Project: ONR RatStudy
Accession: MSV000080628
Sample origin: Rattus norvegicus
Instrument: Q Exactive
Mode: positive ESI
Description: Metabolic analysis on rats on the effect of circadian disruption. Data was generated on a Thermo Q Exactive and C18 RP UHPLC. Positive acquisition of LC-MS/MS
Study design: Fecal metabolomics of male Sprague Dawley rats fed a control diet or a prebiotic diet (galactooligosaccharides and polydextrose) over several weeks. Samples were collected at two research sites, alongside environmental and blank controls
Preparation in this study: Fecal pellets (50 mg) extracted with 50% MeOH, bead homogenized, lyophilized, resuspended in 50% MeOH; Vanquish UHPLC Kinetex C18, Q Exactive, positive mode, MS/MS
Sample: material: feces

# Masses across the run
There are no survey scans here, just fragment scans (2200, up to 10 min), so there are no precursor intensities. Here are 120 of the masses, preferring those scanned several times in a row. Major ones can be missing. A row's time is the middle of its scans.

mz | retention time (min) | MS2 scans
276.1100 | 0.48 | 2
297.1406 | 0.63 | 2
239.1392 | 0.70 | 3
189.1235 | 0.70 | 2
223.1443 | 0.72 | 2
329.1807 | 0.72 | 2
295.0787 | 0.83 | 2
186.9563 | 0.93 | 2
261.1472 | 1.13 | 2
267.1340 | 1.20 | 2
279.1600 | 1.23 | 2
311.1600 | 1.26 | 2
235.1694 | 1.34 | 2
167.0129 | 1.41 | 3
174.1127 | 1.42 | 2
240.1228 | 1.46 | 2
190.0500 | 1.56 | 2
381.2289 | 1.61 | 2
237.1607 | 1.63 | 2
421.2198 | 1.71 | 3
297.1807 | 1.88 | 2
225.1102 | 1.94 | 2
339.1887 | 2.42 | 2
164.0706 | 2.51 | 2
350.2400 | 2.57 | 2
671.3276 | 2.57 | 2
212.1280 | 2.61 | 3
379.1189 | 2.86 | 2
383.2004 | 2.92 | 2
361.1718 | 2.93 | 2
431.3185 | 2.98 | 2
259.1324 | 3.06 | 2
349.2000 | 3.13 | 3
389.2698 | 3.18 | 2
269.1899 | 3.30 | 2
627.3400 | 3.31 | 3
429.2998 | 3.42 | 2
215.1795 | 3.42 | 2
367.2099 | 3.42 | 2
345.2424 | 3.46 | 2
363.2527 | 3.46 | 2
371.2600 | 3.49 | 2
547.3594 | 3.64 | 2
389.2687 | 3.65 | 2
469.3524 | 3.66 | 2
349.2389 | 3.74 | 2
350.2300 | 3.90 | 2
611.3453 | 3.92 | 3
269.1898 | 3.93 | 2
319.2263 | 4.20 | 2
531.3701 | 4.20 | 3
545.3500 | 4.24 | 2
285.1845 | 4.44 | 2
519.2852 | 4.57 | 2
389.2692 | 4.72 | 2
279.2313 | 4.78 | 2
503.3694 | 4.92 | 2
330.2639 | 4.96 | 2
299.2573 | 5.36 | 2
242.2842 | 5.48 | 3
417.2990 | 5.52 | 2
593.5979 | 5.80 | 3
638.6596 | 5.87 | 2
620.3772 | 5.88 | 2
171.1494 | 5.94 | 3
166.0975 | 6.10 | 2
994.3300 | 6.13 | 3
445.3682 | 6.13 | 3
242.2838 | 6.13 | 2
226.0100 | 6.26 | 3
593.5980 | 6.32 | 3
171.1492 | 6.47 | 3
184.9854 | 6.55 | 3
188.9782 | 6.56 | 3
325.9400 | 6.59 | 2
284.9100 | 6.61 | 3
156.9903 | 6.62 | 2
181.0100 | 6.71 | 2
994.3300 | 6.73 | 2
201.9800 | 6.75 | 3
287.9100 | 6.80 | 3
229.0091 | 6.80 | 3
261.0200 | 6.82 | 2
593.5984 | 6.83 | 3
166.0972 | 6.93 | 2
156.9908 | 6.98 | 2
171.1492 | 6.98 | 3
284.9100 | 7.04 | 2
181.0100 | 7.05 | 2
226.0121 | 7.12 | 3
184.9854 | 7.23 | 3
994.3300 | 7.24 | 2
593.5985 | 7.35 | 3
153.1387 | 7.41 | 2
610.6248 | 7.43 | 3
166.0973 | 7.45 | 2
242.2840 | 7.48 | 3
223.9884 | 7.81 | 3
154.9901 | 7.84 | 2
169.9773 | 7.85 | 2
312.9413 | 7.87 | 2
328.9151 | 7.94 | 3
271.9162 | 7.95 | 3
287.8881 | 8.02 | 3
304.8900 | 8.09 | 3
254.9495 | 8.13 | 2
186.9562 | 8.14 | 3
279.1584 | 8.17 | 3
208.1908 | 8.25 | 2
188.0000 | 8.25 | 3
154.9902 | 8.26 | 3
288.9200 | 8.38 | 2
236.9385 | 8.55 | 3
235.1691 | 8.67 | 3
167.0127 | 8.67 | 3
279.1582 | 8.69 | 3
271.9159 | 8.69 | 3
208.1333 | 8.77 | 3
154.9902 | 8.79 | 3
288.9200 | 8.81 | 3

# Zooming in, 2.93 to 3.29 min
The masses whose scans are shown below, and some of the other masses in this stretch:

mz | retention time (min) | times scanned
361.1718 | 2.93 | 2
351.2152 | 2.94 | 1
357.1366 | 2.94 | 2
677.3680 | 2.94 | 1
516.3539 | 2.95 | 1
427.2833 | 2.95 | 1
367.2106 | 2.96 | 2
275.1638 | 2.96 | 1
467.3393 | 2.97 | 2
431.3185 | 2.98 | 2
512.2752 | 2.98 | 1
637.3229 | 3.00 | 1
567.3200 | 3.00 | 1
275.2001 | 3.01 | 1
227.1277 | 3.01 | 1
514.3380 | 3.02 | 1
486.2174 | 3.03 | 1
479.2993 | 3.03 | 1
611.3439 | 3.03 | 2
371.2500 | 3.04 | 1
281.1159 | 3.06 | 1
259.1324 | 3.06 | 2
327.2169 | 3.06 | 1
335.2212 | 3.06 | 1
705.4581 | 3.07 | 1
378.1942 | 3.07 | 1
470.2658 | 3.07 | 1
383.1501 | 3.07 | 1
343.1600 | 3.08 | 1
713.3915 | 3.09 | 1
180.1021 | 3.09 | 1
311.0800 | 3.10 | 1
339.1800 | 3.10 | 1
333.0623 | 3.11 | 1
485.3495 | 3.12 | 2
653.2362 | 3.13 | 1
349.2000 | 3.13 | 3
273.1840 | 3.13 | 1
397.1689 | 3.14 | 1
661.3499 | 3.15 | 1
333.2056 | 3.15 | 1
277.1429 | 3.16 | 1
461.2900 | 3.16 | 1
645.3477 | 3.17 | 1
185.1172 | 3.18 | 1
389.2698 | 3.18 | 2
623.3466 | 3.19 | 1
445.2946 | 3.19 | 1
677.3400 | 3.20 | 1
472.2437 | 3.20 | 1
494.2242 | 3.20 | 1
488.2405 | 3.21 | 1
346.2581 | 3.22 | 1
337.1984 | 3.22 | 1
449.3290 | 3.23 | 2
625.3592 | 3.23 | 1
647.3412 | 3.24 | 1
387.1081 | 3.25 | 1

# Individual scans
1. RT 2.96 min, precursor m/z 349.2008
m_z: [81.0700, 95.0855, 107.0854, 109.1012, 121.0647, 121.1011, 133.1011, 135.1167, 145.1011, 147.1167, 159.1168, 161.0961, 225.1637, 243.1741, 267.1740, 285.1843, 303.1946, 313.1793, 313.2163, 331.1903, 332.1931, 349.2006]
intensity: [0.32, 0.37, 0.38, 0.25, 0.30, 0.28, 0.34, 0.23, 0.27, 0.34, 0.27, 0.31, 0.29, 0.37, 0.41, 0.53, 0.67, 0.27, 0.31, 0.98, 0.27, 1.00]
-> Ion formula C20H29O5+; adduct and structure open. (p = 1.00).
Assigned peaks:
  349.2006 precursor
  331.1903 C20H27O4+ (H2O lost)
  313.1793 C20H25O3+ (2 H2O lost)
  303.1946 C19H27O3+ (CH2O2 lost)
  285.1843 C19H25O2+ (CH2O2 + H2O lost)
  267.1740 C19H23O+
  243.1741 C17H23O+
  225.1637 C17H21+
  161.0961 C11H13O+
  159.1168 C12H15+
  147.1167 C11H15+
  145.1011 C11H13+
  135.1167 C10H15+
  133.1011 C10H13+
  121.1011 C9H13+
  121.0647 C8H9O+
  109.1012 C8H13+
  107.0854 C8H11+
  95.0855 C7H11+
  81.0700 C6H9+

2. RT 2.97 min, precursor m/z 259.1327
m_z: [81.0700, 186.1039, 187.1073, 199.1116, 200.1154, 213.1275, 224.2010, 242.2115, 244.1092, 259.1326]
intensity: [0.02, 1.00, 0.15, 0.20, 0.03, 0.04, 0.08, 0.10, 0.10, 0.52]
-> Ion C16H19O3+, likely [M+H]+ of C16H18O3; structure open. (p = 0.77).
Assigned peaks:
  259.1326 precursor
  199.1116 C14H15O+ (C2H4O2 lost)

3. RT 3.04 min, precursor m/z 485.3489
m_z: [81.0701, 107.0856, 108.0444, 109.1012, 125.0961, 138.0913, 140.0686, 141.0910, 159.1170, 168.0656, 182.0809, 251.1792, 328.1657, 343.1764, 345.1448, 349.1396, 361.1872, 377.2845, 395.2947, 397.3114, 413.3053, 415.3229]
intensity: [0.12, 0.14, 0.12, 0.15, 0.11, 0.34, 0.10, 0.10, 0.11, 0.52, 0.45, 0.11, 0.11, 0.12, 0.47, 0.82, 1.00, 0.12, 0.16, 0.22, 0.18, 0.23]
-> Best ion formula, uncertain: C27H49O7+. This ion alone may not settle the call. Some main peaks are unassigned, so the spectrum may be mixed.

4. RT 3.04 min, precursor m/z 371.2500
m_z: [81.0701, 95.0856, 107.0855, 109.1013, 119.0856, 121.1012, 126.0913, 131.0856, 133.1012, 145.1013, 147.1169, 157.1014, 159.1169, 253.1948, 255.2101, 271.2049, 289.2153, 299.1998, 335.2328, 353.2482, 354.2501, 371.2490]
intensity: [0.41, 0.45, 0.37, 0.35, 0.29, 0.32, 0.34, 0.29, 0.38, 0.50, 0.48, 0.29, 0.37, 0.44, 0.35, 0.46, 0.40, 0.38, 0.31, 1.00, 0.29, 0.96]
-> Low-mass fragments fit 159.1169 C12H15+, 157.1014 C12H13+, 147.1169 C11H15+, 145.1013 C11H13+, 133.1012 C10H13+, 131.0856 C10H11+, 121.1012 C9H13+, 119.0856 C9H11+, 109.1013 C8H13+, 107.0855 C8H11+, 95.0856 C7H11+, 81.0701 C6H9+.

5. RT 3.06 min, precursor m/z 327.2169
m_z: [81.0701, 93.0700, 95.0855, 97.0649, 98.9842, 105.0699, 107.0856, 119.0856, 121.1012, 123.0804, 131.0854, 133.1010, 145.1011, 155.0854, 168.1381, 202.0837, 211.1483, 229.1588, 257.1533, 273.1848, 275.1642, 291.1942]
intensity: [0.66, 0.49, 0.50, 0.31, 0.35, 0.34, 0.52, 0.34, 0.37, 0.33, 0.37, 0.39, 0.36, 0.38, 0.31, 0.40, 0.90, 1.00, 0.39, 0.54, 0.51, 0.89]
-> Ion C18H31O5+, likely [M+H]+ of C18H30O5; structure open. (p = 0.82).
Assigned peaks:
  291.1942 C18H27O3+ (2 H2O lost)
  275.1642 C17H23O3+
  273.1848 C18H25O2+ (3 H2O lost)
  257.1533 C17H21O2+
  229.1588 C16H21O+
  211.1483 C16H19+
  155.0854 C12H11+
  145.1011 C11H13+
  133.1010 C10H13+
  131.0854 C10H11+
  123.0804 C8H11O+
  121.1012 C9H13+
  119.0856 C9H11+
  107.0856 C8H11+
  105.0699 C8H9+
  97.0649 C6H9O+
  95.0855 C7H11+
  93.0700 C7H9+
  81.0701 C6H9+

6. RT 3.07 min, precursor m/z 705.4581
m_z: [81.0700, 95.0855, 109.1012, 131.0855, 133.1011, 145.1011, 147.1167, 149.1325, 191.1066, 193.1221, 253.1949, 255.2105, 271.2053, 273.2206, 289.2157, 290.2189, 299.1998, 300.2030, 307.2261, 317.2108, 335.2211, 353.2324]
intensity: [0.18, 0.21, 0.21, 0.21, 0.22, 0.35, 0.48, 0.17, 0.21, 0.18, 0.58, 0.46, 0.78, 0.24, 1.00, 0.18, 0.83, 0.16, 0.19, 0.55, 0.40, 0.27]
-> Best ion formula, uncertain: C40H65O10+. (p = 0.78).
Assigned peaks:
  353.2324 C20H33O5+
  335.2211 C20H31O4+
  317.2108 C20H29O3+
  307.2261 C19H31O3+
  299.1998 C20H27O2+
  289.2157 C19H29O2+
  273.2206 C19H29O+
  271.2053 C19H27O+
  255.2105 C19H27+
  253.1949 C19H25+
  193.1221 C12H17O2+
  191.1066 C12H15O2+
  149.1325 C11H17+
  147.1167 C11H15+
  145.1011 C11H13+
  133.1011 C10H13+
  131.0855 C10H11+
  109.1012 C8H13+
  95.0855 C7H11+
  81.0700 C6H9+

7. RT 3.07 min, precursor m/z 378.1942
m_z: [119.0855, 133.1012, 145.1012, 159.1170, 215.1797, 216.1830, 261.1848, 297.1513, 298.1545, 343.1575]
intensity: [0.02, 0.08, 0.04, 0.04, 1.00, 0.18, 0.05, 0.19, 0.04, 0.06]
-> Best ion formula, uncertain: C20H28NO6+. This ion alone may not settle the call. (p = 0.51).
Assigned peaks:
  261.1848 C17H25O2+
  215.1797 C16H23+
  133.1012 C10H13+

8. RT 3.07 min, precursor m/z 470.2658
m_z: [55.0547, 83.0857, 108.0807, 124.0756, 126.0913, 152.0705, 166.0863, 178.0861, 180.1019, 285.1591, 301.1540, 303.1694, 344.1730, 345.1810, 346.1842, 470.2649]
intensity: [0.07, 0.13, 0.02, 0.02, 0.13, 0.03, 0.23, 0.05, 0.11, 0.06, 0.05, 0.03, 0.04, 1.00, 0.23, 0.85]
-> Low-mass fragments fit 83.0857 C6H11+, 55.0547 C4H7+.

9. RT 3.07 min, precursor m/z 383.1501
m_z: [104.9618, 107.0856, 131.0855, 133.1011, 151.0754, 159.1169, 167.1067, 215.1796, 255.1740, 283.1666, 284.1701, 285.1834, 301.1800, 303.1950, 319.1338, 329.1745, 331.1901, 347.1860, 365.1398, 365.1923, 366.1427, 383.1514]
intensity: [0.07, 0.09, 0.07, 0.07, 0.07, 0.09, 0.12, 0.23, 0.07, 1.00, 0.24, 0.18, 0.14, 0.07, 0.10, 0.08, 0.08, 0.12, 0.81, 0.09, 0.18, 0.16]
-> Best ion formula, uncertain: C17H28NaO6S+. (p = 0.64).
Assigned peaks:
  383.1514 precursor
  365.1398 C17H26NaO5S+ (H2O lost)
  319.1338 C16H24NaO3S+ (CH2O2 + H2O lost)
  303.1950 C17H28NaO3+ (SO3 lost)
  301.1800 C17H26NaO3+ (H2O3S lost)
  285.1834 C17H26NaO2+ (H2O4S lost)
  215.1796 C16H23+
  167.1067 C10H15O2+
  159.1169 C12H15+
  151.0754 C9H11O2+
  133.1011 C10H13+
  131.0855 C10H11+
  107.0856 C8H11+
  104.9618 H2NaO3S+

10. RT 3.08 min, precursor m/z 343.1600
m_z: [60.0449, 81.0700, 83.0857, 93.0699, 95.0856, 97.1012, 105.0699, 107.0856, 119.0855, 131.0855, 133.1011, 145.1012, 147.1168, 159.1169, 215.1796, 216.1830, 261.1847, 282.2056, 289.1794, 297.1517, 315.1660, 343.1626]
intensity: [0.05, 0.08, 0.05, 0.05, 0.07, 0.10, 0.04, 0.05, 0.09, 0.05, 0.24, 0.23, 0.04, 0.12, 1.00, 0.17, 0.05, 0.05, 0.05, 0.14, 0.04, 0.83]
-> Ion C17H24N2NaO4+, likely [M+Na]+ of C17H24N2O4; structure open. This ion alone may not settle the call. (p = 0.71).
Assigned peaks:
  343.1626 precursor
  315.1660 C16H24N2NaO3+ (CO lost)
  215.1796 C16H23+
  159.1169 C12H15+
  145.1012 C11H13+
  133.1011 C10H13+
  131.0855 C10H11+
  119.0855 C9H11+
  107.0856 C8H11+
  105.0699 C8H9+
  97.1012 C7H13+
  95.0856 C7H11+
  93.0699 C7H9+
  83.0857 C6H11+
  81.0700 C6H9+
  60.0449 C2H6NO+

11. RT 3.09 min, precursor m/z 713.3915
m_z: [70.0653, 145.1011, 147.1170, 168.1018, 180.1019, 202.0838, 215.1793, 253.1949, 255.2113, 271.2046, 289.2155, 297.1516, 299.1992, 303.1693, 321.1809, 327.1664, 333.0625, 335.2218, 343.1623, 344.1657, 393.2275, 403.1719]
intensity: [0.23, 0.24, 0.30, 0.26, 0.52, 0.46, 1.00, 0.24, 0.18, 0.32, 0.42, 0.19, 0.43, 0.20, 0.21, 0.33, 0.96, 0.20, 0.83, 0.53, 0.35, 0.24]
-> Low-mass fragments fit 147.1170 C11H15+, 145.1011 C11H13+, 70.0653 C4H8N+.

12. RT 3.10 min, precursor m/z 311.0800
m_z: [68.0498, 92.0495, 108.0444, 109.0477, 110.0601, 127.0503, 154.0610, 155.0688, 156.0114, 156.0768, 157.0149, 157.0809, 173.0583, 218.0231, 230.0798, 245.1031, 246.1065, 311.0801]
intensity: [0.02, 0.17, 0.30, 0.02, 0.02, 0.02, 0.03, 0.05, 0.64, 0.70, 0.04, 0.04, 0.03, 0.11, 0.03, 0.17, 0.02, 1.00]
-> Level 2: Sulfadimethoxine | C12H14N4O4S | [M+H]+ | COc1cc(NS(=O)(=O)c2ccc(N)cc2)nc(OC)n1 The spectrum does not separate it from Sulfadoxine (COc1ncnc(NS(=O)(=O)c2ccc(N)cc2)c1OC). Compound class: Benzene and substituted derivatives.
Assigned peaks:
  311.0801 precursor
  245.1031 C12H13N4O2+ (H2O2S lost)
  218.0231 C6H8N3O4S+ (C6H7N lost)
  156.0768 C6H10N3O2+
  156.0114 C6H6NO2S+
  154.0610 C6H8N3O2+
  127.0503 C5H7N2O2+
  110.0601 C6H8NO+
  108.0444 C6H6NO+
  92.0495 C6H6N+

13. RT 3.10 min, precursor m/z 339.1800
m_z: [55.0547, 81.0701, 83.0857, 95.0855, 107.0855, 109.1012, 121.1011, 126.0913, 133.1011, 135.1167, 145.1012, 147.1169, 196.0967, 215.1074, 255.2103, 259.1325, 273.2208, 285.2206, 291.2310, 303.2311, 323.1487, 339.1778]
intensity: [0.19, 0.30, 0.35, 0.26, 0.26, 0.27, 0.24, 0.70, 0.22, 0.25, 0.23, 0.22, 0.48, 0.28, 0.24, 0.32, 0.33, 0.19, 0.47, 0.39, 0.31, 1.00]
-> Best ion formula, uncertain: C18H27O6+. This ion alone may not settle the call. (p = 0.73).
Assigned peaks:
  339.1778 precursor
  323.1487 C17H23O6+ (CH4 lost)
  259.1325 C16H19O3+
  147.1169 C11H15+
  145.1012 C11H13+
  135.1167 C10H15+
  133.1011 C10H13+
  121.1011 C9H13+
  109.1012 C8H13+
  107.0855 C8H11+
  95.0855 C7H11+
  83.0857 C6H11+
  81.0701 C6H9+
  55.0547 C4H7+

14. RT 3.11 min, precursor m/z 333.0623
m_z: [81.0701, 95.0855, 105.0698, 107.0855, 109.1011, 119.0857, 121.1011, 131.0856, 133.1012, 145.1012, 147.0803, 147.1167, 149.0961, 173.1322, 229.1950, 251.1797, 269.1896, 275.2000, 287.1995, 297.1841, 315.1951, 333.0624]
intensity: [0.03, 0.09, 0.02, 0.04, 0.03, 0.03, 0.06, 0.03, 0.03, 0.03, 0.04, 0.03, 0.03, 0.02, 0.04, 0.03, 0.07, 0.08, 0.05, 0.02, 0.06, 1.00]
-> Appears at about the same time as scan 12, and together they fit one molecule, C12H14N4O4S, as [M+H]+ there and [M+Na]+ here. The ion is then C12H14N4NaO4S+.

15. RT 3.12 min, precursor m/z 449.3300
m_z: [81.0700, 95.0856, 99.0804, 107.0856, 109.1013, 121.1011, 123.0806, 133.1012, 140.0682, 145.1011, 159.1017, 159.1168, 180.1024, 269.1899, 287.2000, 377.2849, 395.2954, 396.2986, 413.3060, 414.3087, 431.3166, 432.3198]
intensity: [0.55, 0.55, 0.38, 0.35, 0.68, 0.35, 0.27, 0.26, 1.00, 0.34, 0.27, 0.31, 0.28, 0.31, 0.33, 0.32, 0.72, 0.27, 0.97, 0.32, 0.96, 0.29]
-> Ion formula C27H45O5+; adduct and structure open. (p = 0.99). Class: Steroids and steroid derivatives.
Assigned peaks:
  431.3166 C27H43O4+ (H2O lost)
  413.3060 C27H41O3+ (2 H2O lost)
  395.2954 C27H39O2+ (3 H2O lost)
  377.2849 C27H37O+
  287.2000 C19H27O2+
  159.1168 C12H15+
  159.1017 C8H15O3+
  145.1011 C11H13+
  133.1012 C10H13+
  123.0806 C8H11O+
  121.1011 C9H13+
  109.1013 C8H13+
  107.0856 C8H11+
  99.0804 C6H11O+
  95.0856 C7H11+
  81.0700 C6H9+

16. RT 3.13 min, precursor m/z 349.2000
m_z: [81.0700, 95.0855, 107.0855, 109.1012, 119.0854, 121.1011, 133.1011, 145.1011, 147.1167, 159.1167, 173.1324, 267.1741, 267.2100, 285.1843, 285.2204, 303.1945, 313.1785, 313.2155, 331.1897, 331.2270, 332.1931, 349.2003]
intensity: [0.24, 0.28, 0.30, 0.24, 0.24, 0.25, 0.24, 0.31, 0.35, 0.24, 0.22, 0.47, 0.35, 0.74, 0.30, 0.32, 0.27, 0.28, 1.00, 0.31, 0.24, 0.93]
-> Appears at about the same time as scan 5, and together they fit one molecule, C18H30O5, as [M+H]+ there and [M+Na]+ here. Going by this scan only: Ion formula C20H29O5+; adduct and structure open. (p = 1.00).
Assigned peaks:
  349.2003 precursor
  331.1897 C20H27O4+ (H2O lost)
  313.1785 C20H25O3+ (2 H2O lost)
  303.1945 C19H27O3+ (CH2O2 lost)
  285.1843 C19H25O2+ (CH2O2 + H2O lost)
  267.1741 C19H23O+
  173.1324 C13H17+
  159.1167 C12H15+
  147.1167 C11H15+
  145.1011 C11H13+
  133.1011 C10H13+
  121.1011 C9H13+
  119.0854 C9H11+
  109.1012 C8H13+
  107.0855 C8H11+
  95.0855 C7H11+
  81.0700 C6H9+

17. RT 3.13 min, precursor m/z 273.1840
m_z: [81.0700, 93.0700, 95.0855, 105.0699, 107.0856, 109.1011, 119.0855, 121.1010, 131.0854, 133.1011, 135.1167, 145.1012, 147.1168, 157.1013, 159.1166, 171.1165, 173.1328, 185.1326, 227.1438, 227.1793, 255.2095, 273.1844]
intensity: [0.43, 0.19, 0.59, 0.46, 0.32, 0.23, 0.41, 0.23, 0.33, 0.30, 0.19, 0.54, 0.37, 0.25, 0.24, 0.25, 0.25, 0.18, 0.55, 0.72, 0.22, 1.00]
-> Ion formula C18H25O2+; adduct and structure open. (p = 1.00).
Assigned peaks:
  273.1844 precursor
  227.1793 C17H23+ (CH2O2 lost)
  227.1438 C16H19O+ (C2H6O lost)
  185.1326 C14H17+ (C4H8O2 lost)
  173.1328 C13H17+
  171.1165 C13H15+
  159.1166 C12H15+
  157.1013 C12H13+
  147.1168 C11H15+
  145.1012 C11H13+
  135.1167 C10H15+
  133.1011 C10H13+
  131.0854 C10H11+
  121.1010 C9H13+
  119.0855 C9H11+
  109.1011 C8H13+
  107.0856 C8H11+
  105.0699 C8H9+
  95.0855 C7H11+
  93.0700 C7H9+
  81.0700 C6H9+

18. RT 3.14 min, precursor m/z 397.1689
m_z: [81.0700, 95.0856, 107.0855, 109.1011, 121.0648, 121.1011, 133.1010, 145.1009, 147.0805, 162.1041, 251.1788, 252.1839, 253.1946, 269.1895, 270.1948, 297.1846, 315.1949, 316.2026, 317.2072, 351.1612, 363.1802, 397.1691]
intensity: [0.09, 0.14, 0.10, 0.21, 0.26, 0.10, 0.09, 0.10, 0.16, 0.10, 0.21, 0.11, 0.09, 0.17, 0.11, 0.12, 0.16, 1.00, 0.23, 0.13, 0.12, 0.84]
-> Losses from the precursor: H2S to 363.1802. Low-mass fragments fit 133.1010 C10H13+, 121.1011 C9H13+, 109.1011 C8H13+, 107.0855 C8H11+, 95.0856 C7H11+, 81.0700 C6H9+. Formula candidates: C20H29O6S+ 0.11.

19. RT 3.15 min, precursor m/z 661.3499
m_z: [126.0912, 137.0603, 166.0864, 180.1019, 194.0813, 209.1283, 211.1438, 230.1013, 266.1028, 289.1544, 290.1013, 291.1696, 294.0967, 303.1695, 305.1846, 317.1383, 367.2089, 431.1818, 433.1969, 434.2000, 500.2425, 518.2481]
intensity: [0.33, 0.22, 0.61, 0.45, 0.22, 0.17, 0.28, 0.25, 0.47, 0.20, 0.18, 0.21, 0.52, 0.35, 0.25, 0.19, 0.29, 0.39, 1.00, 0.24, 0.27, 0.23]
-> Best ion formula, uncertain: C33H49N4O10+. (p = 0.52).
Assigned peaks:
  518.2481 C26H36N3O8+
  433.1969 C22H29N2O7+
  431.1818 C22H27N2O7+
  303.1695 C17H23N2O3+
  294.0967 C14H16NO6+
  291.1696 C16H23N2O3+
  290.1013 C15H16NO5+
  289.1544 C16H21N2O3+
  266.1028 C13H16NO5+
  230.1013 C10H16NO5+
  211.1438 C11H19N2O2+
  209.1283 C11H17N2O2+
  194.0813 C10H12NO3+
  180.1019 C10H14NO2+
  166.0864 C9H12NO2+
  137.0603 C8H9O2+
  126.0912 C7H12NO+

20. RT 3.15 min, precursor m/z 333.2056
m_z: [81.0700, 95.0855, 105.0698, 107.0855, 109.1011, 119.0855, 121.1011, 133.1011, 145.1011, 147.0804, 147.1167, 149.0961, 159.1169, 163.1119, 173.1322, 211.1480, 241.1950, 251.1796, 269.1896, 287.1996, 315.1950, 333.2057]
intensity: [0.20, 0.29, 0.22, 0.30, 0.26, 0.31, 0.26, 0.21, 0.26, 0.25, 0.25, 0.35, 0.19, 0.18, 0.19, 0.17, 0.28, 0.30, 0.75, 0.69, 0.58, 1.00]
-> Ion formula C20H29O4+; adduct and structure open. (p = 1.00). Class: Prenol lipids.
Assigned peaks:
  333.2057 precursor
  315.1950 C20H27O3+ (H2O lost)
  287.1996 C19H27O2+ (CH2O2 lost)
  269.1896 C19H25O+ (CH2O2 + H2O lost)
  251.1796 C19H23+
  241.1950 C18H25+ (C2H4O4 lost)
  211.1480 C16H19+
  173.1322 C13H17+
  163.1119 C11H15O+
  159.1169 C12H15+
  149.0961 C10H13O+
  147.1167 C11H15+
  147.0804 C10H11O+
  145.1011 C11H13+
  133.1011 C10H13+
  121.1011 C9H13+
  119.0855 C9H11+
  109.1011 C8H13+
  107.0855 C8H11+
  105.0698 C8H9+
  95.0855 C7H11+
  81.0700 C6H9+

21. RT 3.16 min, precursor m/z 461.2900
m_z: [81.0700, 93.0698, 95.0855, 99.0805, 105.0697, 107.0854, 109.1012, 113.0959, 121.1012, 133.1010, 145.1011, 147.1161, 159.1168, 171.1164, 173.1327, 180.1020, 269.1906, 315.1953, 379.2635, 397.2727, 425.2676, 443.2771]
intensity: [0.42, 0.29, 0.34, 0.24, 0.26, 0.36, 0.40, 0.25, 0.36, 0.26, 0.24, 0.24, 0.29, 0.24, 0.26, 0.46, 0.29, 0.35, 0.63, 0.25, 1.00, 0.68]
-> Losses from the precursor: H2O to 443.2771, 2 H2O to 425.2676, CH2O2 + H2O to 397.2727. Low-mass fragments fit 173.1327 C13H17+, 159.1168 C12H15+, 145.1011 C11H13+, 133.1010 C10H13+, 121.1012 C9H13+, 109.1012 C8H13+, 107.0854 C8H11+, 105.0697 C8H9+, 95.0855 C7H11+, 93.0698 C7H9+, 81.0700 C6H9+. Formula candidates: C28H37N4O2+ 0.30.

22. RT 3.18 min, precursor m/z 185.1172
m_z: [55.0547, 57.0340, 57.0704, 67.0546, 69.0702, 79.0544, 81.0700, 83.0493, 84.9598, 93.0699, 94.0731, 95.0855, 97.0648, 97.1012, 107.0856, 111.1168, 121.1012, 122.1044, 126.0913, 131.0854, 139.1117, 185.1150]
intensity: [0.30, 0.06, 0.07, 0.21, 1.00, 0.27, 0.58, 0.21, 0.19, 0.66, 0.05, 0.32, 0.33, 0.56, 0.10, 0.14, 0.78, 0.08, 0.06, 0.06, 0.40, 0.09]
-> Ion C10H17O3+, likely [M+H]+ of C10H16O3; structure open. (p = 0.79).
Assigned peaks:
  139.1117 C9H15O+ (CH2O2 lost)
  131.0854 C10H11+ (3 H2O lost)
  121.1012 C9H13+ (CH2O2 + H2O lost)
  111.1168 C8H15+ (C2H2O3 lost)
  107.0856 C8H11+ (C2H6O3 lost)
  97.1012 C7H13+ (C3H4O3 lost)
  97.0648 C6H9O+ (C4H8O2 lost)
  95.0855 C7H11+ (C3H6O3 lost)
  93.0699 C7H9+ (C3H8O3 lost)
  83.0493 C5H7O+
  81.0700 C6H9+
  79.0544 C6H7+
  69.0702 C5H9+
  67.0546 C5H7+
  57.0704 C4H9+
  57.0340 C3H5O+
  55.0547 C4H7+
Possible structures (probability):
  0.18 Sebacic acid, O=C(O)CCCCCCCCC(=O)O as [M+H-H2O]+
  0.03 oxacycloundecane-2,11-dione, O=C1CCCCCCCCC(=O)O1 as [M+H]+
  0.79 not listed

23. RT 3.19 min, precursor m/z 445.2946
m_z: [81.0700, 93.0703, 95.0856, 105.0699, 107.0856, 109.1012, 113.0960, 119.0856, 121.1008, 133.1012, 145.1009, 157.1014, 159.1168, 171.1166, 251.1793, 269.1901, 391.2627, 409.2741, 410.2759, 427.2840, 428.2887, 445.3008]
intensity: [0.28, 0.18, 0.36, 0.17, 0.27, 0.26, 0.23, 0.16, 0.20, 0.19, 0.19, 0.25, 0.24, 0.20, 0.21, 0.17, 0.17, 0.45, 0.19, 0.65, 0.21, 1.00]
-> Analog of Digitoxigenin (CC12CCC(O)CC1CCC1C2CCC2(C)C(C3=CC(=O)OC3)CCC12O); mass difference +70.0419, +C4H6O. (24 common, 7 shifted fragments) That gives C27H40O5 ([M+H]+). The scaffold is a hypothesis.
Assigned peaks:
  427.2840 C27H39O4+ (H2O lost)
  409.2741 C27H37O3+ (2 H2O lost)
  391.2627 C27H35O2+ (3 H2O lost)
  269.1901 C19H25O+
  171.1166 C13H15+
  159.1168 C12H15+
  157.1014 C12H13+
  145.1009 C11H13+
  133.1012 C10H13+
  121.1008 C9H13+
  119.0856 C9H11+
  109.1012 C8H13+
  107.0856 C8H11+
  105.0699 C8H9+
  95.0856 C7H11+
  93.0703 C7H9+
  81.0700 C6H9+

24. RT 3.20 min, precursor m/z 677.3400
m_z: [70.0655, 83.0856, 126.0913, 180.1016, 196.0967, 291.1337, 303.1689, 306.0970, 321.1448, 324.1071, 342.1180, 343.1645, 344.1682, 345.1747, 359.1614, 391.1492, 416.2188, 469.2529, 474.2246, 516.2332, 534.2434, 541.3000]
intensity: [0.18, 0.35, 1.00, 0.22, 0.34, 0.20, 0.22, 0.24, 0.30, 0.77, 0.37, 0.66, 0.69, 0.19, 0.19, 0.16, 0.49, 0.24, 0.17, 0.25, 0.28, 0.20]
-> Low-mass fragments fit 83.0856 C6H11+, 70.0655 C4H8N+.

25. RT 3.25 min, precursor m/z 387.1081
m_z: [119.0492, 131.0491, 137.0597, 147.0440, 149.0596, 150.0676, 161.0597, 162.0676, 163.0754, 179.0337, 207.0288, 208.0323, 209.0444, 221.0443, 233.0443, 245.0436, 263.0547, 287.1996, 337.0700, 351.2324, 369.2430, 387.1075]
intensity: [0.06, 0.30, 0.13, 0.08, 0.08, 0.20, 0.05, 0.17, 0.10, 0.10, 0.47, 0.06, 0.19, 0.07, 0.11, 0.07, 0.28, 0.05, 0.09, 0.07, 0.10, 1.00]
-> Ion C20H19O8+, likely [M+H]+ of C20H18O8; structure open. (p = 0.98). Class: Coumarinolignans.
Assigned peaks:
  387.1075 precursor
  337.0700 C19H13O6+
  263.0547 C13H11O6+
  245.0436 C13H9O5+
  233.0443 C12H9O5+
  221.0443 C11H9O5+
  209.0444 C10H9O5+
  207.0288 C10H7O5+
  179.0337 C9H7O4+
  163.0754 C10H11O2+
  161.0597 C10H9O2+
  149.0596 C9H9O2+
  147.0440 C9H7O2+
  137.0597 C8H9O2+
  131.0491 C9H7O+
  119.0492 C8H7O+
Possible structures for C20H18O8 [M+H]+ (probability):
  0.13 Cleomiscosin B, COc1cc(C2Oc3c(c(OC)cc4ccc(=O)oc34)OC2CO)ccc1O
  0.12 Cleomiscosin A, COc1cc(C2Oc3c(OC)cc4ccc(=O)oc4c3OC2CO)ccc1O
  0.75 not listed

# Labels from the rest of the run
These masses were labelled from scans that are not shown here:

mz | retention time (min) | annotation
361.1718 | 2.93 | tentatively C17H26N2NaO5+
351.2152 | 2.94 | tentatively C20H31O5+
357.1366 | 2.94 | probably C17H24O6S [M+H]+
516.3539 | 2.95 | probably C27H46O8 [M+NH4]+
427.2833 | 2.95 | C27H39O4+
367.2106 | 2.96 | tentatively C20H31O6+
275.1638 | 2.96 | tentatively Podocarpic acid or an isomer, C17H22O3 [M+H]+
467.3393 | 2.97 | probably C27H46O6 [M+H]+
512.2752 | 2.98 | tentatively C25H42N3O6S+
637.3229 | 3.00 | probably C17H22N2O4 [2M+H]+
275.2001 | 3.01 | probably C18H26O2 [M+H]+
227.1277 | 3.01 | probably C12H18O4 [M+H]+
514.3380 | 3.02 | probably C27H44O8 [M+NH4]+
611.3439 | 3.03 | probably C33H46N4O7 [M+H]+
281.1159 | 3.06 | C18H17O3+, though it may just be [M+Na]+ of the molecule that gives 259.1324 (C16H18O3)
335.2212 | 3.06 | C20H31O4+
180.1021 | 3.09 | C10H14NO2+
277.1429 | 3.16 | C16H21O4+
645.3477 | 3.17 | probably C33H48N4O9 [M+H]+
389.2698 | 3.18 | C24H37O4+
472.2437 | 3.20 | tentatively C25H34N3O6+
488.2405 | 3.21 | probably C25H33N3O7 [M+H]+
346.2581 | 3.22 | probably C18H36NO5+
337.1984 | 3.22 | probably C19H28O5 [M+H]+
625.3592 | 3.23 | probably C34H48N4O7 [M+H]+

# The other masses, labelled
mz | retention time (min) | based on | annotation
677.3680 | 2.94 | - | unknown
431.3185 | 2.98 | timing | probably [M+H-2H2O]+ of the molecule that gives 467.3393 (C27H46O6)
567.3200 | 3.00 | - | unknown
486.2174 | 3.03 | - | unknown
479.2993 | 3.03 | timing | probably [M+H-H2O]+ of the molecule that gives 514.3380 (C27H44O8)
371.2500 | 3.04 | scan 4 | unknown
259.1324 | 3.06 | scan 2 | probably C16H18O3 [M+H]+
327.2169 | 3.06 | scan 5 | probably C18H30O5 [M+H]+
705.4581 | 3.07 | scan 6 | tentatively C40H65O10+
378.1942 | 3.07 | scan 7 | tentatively C20H28NO6+
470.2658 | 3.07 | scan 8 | unknown
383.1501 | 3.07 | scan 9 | tentatively C17H28NaO6S+
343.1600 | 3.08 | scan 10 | probably C17H24N2O4 [M+Na]+
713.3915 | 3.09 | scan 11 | unknown
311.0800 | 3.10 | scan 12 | putatively Sulfadimethoxine or an isomer, C12H14N4O4S [M+H]+, often an added standard
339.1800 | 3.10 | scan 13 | tentatively C18H27O6+
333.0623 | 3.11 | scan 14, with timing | probably [M+Na]+ of the molecule that gives 311.0800 (putatively Sulfadimethoxine or an isomer), often an added standard
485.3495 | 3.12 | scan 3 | tentatively C27H49O7+ (the spectrum may be mixed)
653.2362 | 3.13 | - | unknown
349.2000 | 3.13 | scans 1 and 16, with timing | C20H29O5+, though it may just be [M+Na]+ of the molecule that gives 327.2169 (C18H30O5)
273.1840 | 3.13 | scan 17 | C18H25O2+
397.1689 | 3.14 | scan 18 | unknown
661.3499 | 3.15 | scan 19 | tentatively C33H49N4O10+
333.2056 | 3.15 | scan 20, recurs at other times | C20H29O4+ (perhaps background, or a peak's tail)
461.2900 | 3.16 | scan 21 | unknown
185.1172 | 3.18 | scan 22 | probably C10H16O3 [M+H]+
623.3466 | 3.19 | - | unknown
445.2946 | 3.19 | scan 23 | probably C27H40O5 [M+H]+
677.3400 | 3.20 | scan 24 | unknown
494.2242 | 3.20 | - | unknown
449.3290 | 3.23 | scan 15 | C27H45O5+
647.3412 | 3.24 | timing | probably [M+Na]+ of the molecule that gives 625.3592 (C34H48N4O7)
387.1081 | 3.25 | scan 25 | probably C20H18O8 [M+H]+

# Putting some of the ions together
- At 2.97 min, 2 masses probably come from one molecule, C27H46O6: 467.3393 [M+H]+ and 431.3185 [M+H-2H2O]+.
- At 3.02 min, 2 masses probably come from one molecule, C27H44O8: 514.3380 [M+NH4]+ and 479.2993 [M+H-H2O]+.
- At 3.10 min, 2 masses probably come from one molecule, putatively Sulfadimethoxine or an isomer (C12H14N4O4S), often an added standard: 311.0800 [M+H]+ and 333.0623 [M+Na]+.
- At 3.23 min, 2 masses probably come from one molecule, C34H48N4O7: 625.3592 [M+H]+ and 647.3412 [M+Na]+.